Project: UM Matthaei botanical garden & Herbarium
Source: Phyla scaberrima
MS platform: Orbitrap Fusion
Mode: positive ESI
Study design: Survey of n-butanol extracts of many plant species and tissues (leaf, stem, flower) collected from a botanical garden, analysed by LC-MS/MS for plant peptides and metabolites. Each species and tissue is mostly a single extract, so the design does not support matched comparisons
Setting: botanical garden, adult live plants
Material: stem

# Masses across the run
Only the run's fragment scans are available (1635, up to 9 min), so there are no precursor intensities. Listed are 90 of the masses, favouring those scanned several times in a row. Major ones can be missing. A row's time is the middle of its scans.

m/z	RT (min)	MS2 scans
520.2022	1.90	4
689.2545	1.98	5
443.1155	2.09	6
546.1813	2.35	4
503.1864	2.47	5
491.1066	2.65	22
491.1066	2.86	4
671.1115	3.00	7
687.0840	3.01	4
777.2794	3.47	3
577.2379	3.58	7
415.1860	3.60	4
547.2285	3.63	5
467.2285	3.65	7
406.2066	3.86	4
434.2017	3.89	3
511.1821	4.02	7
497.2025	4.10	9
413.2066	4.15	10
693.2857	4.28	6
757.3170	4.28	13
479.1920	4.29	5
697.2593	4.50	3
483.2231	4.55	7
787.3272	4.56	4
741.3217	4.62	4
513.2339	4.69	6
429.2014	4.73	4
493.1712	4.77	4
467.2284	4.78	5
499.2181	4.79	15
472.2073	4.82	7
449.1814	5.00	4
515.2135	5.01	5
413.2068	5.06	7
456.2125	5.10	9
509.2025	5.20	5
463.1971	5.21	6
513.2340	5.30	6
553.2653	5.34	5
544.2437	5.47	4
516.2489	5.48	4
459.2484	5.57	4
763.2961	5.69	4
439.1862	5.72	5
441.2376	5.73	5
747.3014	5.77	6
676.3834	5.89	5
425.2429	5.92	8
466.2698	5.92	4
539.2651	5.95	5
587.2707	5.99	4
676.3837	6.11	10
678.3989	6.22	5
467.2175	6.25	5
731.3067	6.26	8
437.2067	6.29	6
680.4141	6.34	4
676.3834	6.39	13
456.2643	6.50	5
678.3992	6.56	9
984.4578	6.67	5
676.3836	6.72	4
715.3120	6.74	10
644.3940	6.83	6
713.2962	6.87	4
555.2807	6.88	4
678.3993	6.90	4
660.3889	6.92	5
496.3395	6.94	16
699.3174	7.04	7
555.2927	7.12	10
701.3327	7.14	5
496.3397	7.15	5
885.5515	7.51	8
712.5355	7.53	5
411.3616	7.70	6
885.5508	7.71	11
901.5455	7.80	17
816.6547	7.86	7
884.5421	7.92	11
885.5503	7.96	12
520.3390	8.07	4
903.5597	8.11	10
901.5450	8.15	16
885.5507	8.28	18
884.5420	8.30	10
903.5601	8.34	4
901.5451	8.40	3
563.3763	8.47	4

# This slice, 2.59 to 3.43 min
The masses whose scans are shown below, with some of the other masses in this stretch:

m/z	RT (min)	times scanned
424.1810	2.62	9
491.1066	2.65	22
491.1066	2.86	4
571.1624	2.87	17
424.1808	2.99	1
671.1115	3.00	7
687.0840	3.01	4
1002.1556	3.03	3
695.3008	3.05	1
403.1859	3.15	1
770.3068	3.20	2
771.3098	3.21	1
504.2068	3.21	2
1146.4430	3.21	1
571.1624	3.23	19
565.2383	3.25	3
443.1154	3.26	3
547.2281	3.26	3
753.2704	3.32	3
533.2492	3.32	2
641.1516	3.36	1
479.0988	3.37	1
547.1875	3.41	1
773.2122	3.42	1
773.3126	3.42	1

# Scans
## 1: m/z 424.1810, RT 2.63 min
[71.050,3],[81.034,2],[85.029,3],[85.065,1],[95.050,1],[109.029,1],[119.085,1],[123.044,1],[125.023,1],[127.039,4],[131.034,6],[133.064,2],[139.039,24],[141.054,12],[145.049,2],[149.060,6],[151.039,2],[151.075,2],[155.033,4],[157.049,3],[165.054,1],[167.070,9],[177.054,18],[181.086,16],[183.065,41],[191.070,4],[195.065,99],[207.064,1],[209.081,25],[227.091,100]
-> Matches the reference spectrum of Morroniside. Formula C17H26O11, ion [M+NH4]+, structure COC(=O)C1=COC(OC2OC(CO)C(O)C(O)C2O)C2C(C)OC(O)CC12. A positional isomer or stereoisomer could give the same spectrum.
Fragment ions:
127.039 C6H7O3+
131.034 C5H7O4+
139.039 C7H7O3+
141.054 C7H9O3+
149.060 C9H9O2+
151.075 C9H11O2+
157.049 C7H9O4+
167.070 C9H11O3+
177.054 C10H9O3+
181.086 C10H13O3+
183.065 C9H11O4+
191.070 C11H11O3+
195.065 C10H11O4+
209.081 C11H13O4+
227.091 C11H15O5+ loss of C6H15NO6

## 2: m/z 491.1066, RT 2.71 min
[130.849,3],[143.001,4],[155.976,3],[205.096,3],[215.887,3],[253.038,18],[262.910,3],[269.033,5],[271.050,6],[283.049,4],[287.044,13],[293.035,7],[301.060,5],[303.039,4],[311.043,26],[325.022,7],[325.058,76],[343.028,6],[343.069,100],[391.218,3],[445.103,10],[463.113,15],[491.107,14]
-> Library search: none. Formula candidates: C17H23N4O11S+, score 0.15. Precursor loses C6H12O6 to 311.043.

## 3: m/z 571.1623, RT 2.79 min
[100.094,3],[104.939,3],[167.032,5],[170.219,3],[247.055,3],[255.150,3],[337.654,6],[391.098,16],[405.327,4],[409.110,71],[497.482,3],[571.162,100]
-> C23H32NaO15+; most likely C23H32O15 as [M+Na]+. No structure assigned.
Chance of each structure for C23H32O15 [M+Na]+:
Sibiricose A6, COc1cc(C=CC(=O)OC2C(O)C(CO)OC2(CO)OC2OC(CO)C(O)C(O)C2O)cc(OC)c1O, p=0.13
Sibiricose A1, COc1cc(C=CC(=O)OCC2OC(OC3(CO)OC(CO)C(O)C3O)C(O)C(O)C2O)cc(OC)c1O, p=0.04
other, p=0.83
Fragment ions:
167.032 C6H8NaO4+
391.098 C17H20NaO9+ loss of C6H12O6
409.110 C17H22NaO10+ loss of C6H10O5
571.162 C23H32NaO15+ (precursor)

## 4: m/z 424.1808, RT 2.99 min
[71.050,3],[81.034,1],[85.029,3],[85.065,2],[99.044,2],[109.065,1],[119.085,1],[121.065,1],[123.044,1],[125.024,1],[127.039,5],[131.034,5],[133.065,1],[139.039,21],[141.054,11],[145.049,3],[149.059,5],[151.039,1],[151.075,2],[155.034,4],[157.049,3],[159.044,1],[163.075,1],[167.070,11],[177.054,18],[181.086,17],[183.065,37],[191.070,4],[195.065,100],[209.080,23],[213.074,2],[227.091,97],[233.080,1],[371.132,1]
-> Level 2: Morroniside | C17H26O11 | [M+NH4]+ | COC(=O)C1=COC(OC2OC(CO)C(O)C(O)C2O)C2C(C)OC(O)CC12 Stereochemistry is not determined.
Fragment ions:
127.039 C6H7O3+
131.034 C5H7O4+
139.039 C7H7O3+
141.054 C7H9O3+
149.059 C9H9O2+
151.075 C9H11O2+
157.049 C7H9O4+
167.070 C9H11O3+
177.054 C10H9O3+
181.086 C10H13O3+
183.065 C9H11O4+
191.070 C11H11O3+
195.065 C10H11O4+
209.080 C11H13O4+
227.091 C11H15O5+ loss of C6H15NO6

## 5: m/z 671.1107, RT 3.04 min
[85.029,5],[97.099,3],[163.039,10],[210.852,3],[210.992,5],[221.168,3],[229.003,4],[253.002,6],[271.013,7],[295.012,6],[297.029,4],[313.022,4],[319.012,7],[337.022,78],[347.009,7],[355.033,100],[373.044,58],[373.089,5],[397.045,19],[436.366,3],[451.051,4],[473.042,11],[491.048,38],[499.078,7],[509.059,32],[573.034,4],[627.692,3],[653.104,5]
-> Formula C23H25F3N4O14S ([M+H]+), rings plus double bonds: 12. No structure assigned.
Fragment ions:
85.029 C4H5O2+

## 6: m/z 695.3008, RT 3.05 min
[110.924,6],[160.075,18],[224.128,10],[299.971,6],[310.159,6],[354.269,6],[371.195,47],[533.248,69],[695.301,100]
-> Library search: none. Formula: undetermined. Precursor loses C6H10O5 to 533.248, C12H20O10 to 371.195.

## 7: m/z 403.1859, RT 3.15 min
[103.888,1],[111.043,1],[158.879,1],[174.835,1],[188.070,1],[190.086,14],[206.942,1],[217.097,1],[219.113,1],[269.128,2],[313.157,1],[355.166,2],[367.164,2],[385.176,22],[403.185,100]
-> C21H27N2O6+; most likely C21H26N2O6 as [M+H]+. No structure assigned.
Fragment ions:
190.086 C11H12NO2+
217.097 C12H13N2O2+ loss of C9H14O4
219.113 C12H15N2O2+ loss of C9H12O4
269.128 C16H17N2O2+ loss of C5H10O4
367.164 C21H23N2O4+ loss of 2 H2O
385.176 C21H25N2O5+ loss of H2O
403.185 C21H27N2O6+ (precursor)

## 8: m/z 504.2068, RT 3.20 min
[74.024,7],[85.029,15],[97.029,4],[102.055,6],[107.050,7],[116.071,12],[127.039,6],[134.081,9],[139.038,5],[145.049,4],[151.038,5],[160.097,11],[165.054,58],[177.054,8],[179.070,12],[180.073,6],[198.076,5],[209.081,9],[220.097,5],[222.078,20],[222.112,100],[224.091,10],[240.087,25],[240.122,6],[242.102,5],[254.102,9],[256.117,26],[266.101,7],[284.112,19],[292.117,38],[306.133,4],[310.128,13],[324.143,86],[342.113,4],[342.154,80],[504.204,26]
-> Composition C22H34NO12+; not identified further.
Fragment ions:
74.024 C2H4NO2+
85.029 C4H5O2+
97.029 C5H5O2+
102.055 C4H8NO2+
107.050 C7H7O+
116.071 C5H10NO2+
127.039 C6H7O3+
134.081 C5H12NO3+
139.038 C7H7O3+
145.049 C6H9O4+
151.038 C8H7O3+
160.097 C7H14NO3+
165.054 C9H9O3+
177.054 C10H9O3+
179.070 C10H11O3+
198.076 C9H12NO4+
209.081 C11H13O4+
220.097 C12H14NO3+
222.112 C12H16NO3+
224.091 C11H14NO4+
240.087 C11H14NO5+
240.122 C12H18NO4+
242.102 C11H16NO5+
254.102 C12H16NO5+
256.117 C12H18NO5+
266.101 C13H16NO5+
284.112 C13H18NO6+
292.117 C15H18NO5+
306.133 C16H20NO5+ loss of C6H14O7
310.128 C15H20NO6+ loss of C7H14O6
324.143 C16H22NO6+ loss of C6H12O6
342.154 C16H24NO7+ loss of C6H10O5
504.204 C22H34NO12+ (precursor)

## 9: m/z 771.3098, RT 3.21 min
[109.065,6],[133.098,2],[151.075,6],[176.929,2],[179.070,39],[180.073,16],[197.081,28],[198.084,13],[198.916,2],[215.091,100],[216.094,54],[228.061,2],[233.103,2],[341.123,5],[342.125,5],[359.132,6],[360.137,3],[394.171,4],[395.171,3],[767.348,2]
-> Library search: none. Formula: undetermined. Small ions: 151.075 C9H11O2+, 109.065 C7H9O+.

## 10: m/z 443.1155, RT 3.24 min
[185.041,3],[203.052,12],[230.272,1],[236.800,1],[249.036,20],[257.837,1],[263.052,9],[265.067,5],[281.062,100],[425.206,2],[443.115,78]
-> C17H24NaO12+; most likely C17H24O12 as [M+Na]+. No structure assigned. Likely class: Prenol lipids.
Fragment ions:
203.052 C6H12NaO6+
249.036 C10H10NaO6+ loss of C7H14O6
263.052 C11H12NaO6+ loss of C6H12O6
265.067 C11H14NaO6+ loss of C6H10O6
281.062 C11H14NaO7+ loss of C6H10O5
443.115 C17H24NaO12+ (precursor)

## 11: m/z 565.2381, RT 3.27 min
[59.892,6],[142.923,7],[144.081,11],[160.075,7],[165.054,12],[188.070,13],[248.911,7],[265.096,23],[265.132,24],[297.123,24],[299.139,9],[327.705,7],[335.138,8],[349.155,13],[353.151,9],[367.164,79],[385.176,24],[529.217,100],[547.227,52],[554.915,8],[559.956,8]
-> Ion formula probably C27H37N2O11+.
Fragment ions:
144.081 C10H10N+
160.075 C10H10NO+
165.054 C9H9O3+
188.070 C11H10NO2+
265.096 C16H13N2O2+
265.132 C17H17N2O+
297.123 C17H17N2O3+
299.139 C17H19N2O3+
367.164 C21H23N2O4+ loss of C6H14O7
385.176 C21H25N2O5+ loss of C6H12O6
529.217 C27H33N2O9+ loss of 2 H2O
547.227 C27H35N2O10+ loss of H2O

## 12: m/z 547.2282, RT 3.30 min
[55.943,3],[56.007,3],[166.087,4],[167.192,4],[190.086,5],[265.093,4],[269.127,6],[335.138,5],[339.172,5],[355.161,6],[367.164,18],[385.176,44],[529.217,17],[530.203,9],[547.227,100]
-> C27H35N2O10+; most likely C27H34N2O10 as [M+H]+. No structure assigned.
Fragment ions:
166.087 C9H12NO2+
190.086 C11H12NO2+
269.127 C16H17N2O2+
335.138 C20H19N2O3+
367.164 C21H23N2O4+ loss of C6H12O6
529.217 C27H33N2O9+ loss of H2O
530.203 C27H32NO10+ loss of NH3
547.227 C27H35N2O10+ (precursor)

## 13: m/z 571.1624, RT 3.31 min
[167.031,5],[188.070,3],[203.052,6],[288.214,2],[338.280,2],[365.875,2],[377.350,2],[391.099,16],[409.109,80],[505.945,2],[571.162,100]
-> C23H32NaO15+; most likely C23H32O15 as [M+Na]+. No structure assigned.
Chance of each structure for C23H32O15 [M+Na]+:
Sibiricose A6, COc1cc(C=CC(=O)OC2C(O)C(CO)OC2(CO)OC2OC(CO)C(O)C(O)C2O)cc(OC)c1O, p=0.13
Sibiricose A1, COc1cc(C=CC(=O)OCC2OC(OC3(CO)OC(CO)C(O)C3O)C(O)C(O)C2O)cc(OC)c1O, p=0.04
other, p=0.83
Fragment ions:
167.031 C6H8NaO4+
203.052 C6H12NaO6+
391.099 C17H20NaO9+ loss of C6H12O6
409.109 C17H22NaO10+ loss of C6H10O5
571.162 C23H32NaO15+ (precursor)

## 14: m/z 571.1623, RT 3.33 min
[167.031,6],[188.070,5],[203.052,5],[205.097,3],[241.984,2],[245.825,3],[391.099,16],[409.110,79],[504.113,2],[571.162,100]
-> C23H32NaO15+; most likely C23H32O15 as [M+Na]+. No structure assigned.
Chance of each structure for C23H32O15 [M+Na]+:
Sibiricose A6, COc1cc(C=CC(=O)OC2C(O)C(CO)OC2(CO)OC2OC(CO)C(O)C(O)C2O)cc(OC)c1O, p=0.13
Sibiricose A1, COc1cc(C=CC(=O)OCC2OC(OC3(CO)OC(CO)C(O)C3O)C(O)C(O)C2O)cc(OC)c1O, p=0.04
other, p=0.83
Fragment ions:
167.031 C6H8NaO4+
203.052 C6H12NaO6+
391.099 C17H20NaO9+ loss of C6H12O6
409.110 C17H22NaO10+ loss of C6H10O5
571.162 C23H32NaO15+ (precursor)

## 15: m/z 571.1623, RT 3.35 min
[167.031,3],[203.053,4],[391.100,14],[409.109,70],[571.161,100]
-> C23H32NaO15+; most likely C23H32O15 as [M+Na]+. No structure assigned.
Chance of each structure for C23H32O15 [M+Na]+:
Sibiricose A6, COc1cc(C=CC(=O)OC2C(O)C(CO)OC2(CO)OC2OC(CO)C(O)C(O)C2O)cc(OC)c1O, p=0.13
Sibiricose A1, COc1cc(C=CC(=O)OCC2OC(OC3(CO)OC(CO)C(O)C3O)C(O)C(O)C2O)cc(OC)c1O, p=0.04
other, p=0.83
Fragment ions:
167.031 C6H8NaO4+
203.053 C6H12NaO6+
391.100 C17H20NaO9+ loss of C6H12O6
409.109 C17H22NaO10+ loss of C6H10O5
571.161 C23H32NaO15+ (precursor)

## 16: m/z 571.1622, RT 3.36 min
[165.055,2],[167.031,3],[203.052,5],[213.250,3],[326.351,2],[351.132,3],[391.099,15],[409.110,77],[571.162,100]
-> C23H32NaO15+; most likely C23H32O15 as [M+Na]+. No structure assigned.
Chance of each structure for C23H32O15 [M+Na]+:
Sibiricose A6, COc1cc(C=CC(=O)OC2C(O)C(CO)OC2(CO)OC2OC(CO)C(O)C(O)C2O)cc(OC)c1O, p=0.13
Sibiricose A1, COc1cc(C=CC(=O)OCC2OC(OC3(CO)OC(CO)C(O)C3O)C(O)C(O)C2O)cc(OC)c1O, p=0.04
other, p=0.83
Fragment ions:
167.031 C6H8NaO4+
203.052 C6H12NaO6+
391.099 C17H20NaO9+ loss of C6H12O6
409.110 C17H22NaO10+ loss of C6H10O5
571.162 C23H32NaO15+ (precursor)

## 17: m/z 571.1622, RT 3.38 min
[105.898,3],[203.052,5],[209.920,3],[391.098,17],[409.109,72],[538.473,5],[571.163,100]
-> C23H32NaO15+; most likely C23H32O15 as [M+Na]+. No structure assigned.
Chance of each structure for C23H32O15 [M+Na]+:
Sibiricose A6, COc1cc(C=CC(=O)OC2C(O)C(CO)OC2(CO)OC2OC(CO)C(O)C(O)C2O)cc(OC)c1O, p=0.13
Sibiricose A1, COc1cc(C=CC(=O)OCC2OC(OC3(CO)OC(CO)C(O)C3O)C(O)C(O)C2O)cc(OC)c1O, p=0.04
other, p=0.83
Fragment ions:
203.052 C6H12NaO6+
409.109 C17H22NaO10+ loss of C6H10O5
571.163 C23H32NaO15+ (precursor)

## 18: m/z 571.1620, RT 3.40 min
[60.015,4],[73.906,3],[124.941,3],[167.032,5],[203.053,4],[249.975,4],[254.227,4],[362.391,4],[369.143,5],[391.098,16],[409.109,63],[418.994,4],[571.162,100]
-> Tentatively Sibiricose A1, COc1cc(C=CC(=O)OCC2OC(OC3(CO)OC(CO)C(O)C3O)C(O)C(O)C2O)cc(OC)c1O or a related isomer (C23H32O15, [M+Na]+). A better scan would help confirm this.
Fragment ions:
391.098 C17H20NaO9+ loss of C6H12O6
409.109 C17H22NaO10+ loss of C6H10O5
571.162 C23H32NaO15+ (precursor)

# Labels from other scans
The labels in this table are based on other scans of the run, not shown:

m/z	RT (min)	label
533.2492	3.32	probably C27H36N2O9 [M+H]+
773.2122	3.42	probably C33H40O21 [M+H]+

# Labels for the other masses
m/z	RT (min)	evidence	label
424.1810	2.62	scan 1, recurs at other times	putatively Morroniside or an isomer, C17H26O11 [M+NH4]+ (perhaps background, or a peak's tail)
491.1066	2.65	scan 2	unlabelled
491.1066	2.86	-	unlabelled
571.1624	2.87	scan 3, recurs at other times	probably C23H32O15 [M+Na]+ (perhaps background, or a peak's tail)
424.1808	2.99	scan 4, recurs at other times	putatively Morroniside or an isomer, C17H26O11 [M+NH4]+ (perhaps background, or a peak's tail)
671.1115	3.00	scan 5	probably C23H25F3N4O14S [M+H]+
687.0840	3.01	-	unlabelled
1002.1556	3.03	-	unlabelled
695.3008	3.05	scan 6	unlabelled
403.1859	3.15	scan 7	probably C21H26N2O6 [M+H]+
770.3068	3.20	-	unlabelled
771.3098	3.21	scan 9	unlabelled
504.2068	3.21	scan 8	C22H34NO12+
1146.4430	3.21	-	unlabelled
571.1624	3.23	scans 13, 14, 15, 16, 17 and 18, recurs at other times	tentatively Sibiricose A1 or an isomer, C23H32O15 [M+Na]+ (perhaps background, or a peak's tail)
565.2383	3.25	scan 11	tentatively C27H37N2O11+
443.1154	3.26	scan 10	probably C17H24O12 [M+Na]+
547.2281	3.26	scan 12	probably C27H34N2O10 [M+H]+
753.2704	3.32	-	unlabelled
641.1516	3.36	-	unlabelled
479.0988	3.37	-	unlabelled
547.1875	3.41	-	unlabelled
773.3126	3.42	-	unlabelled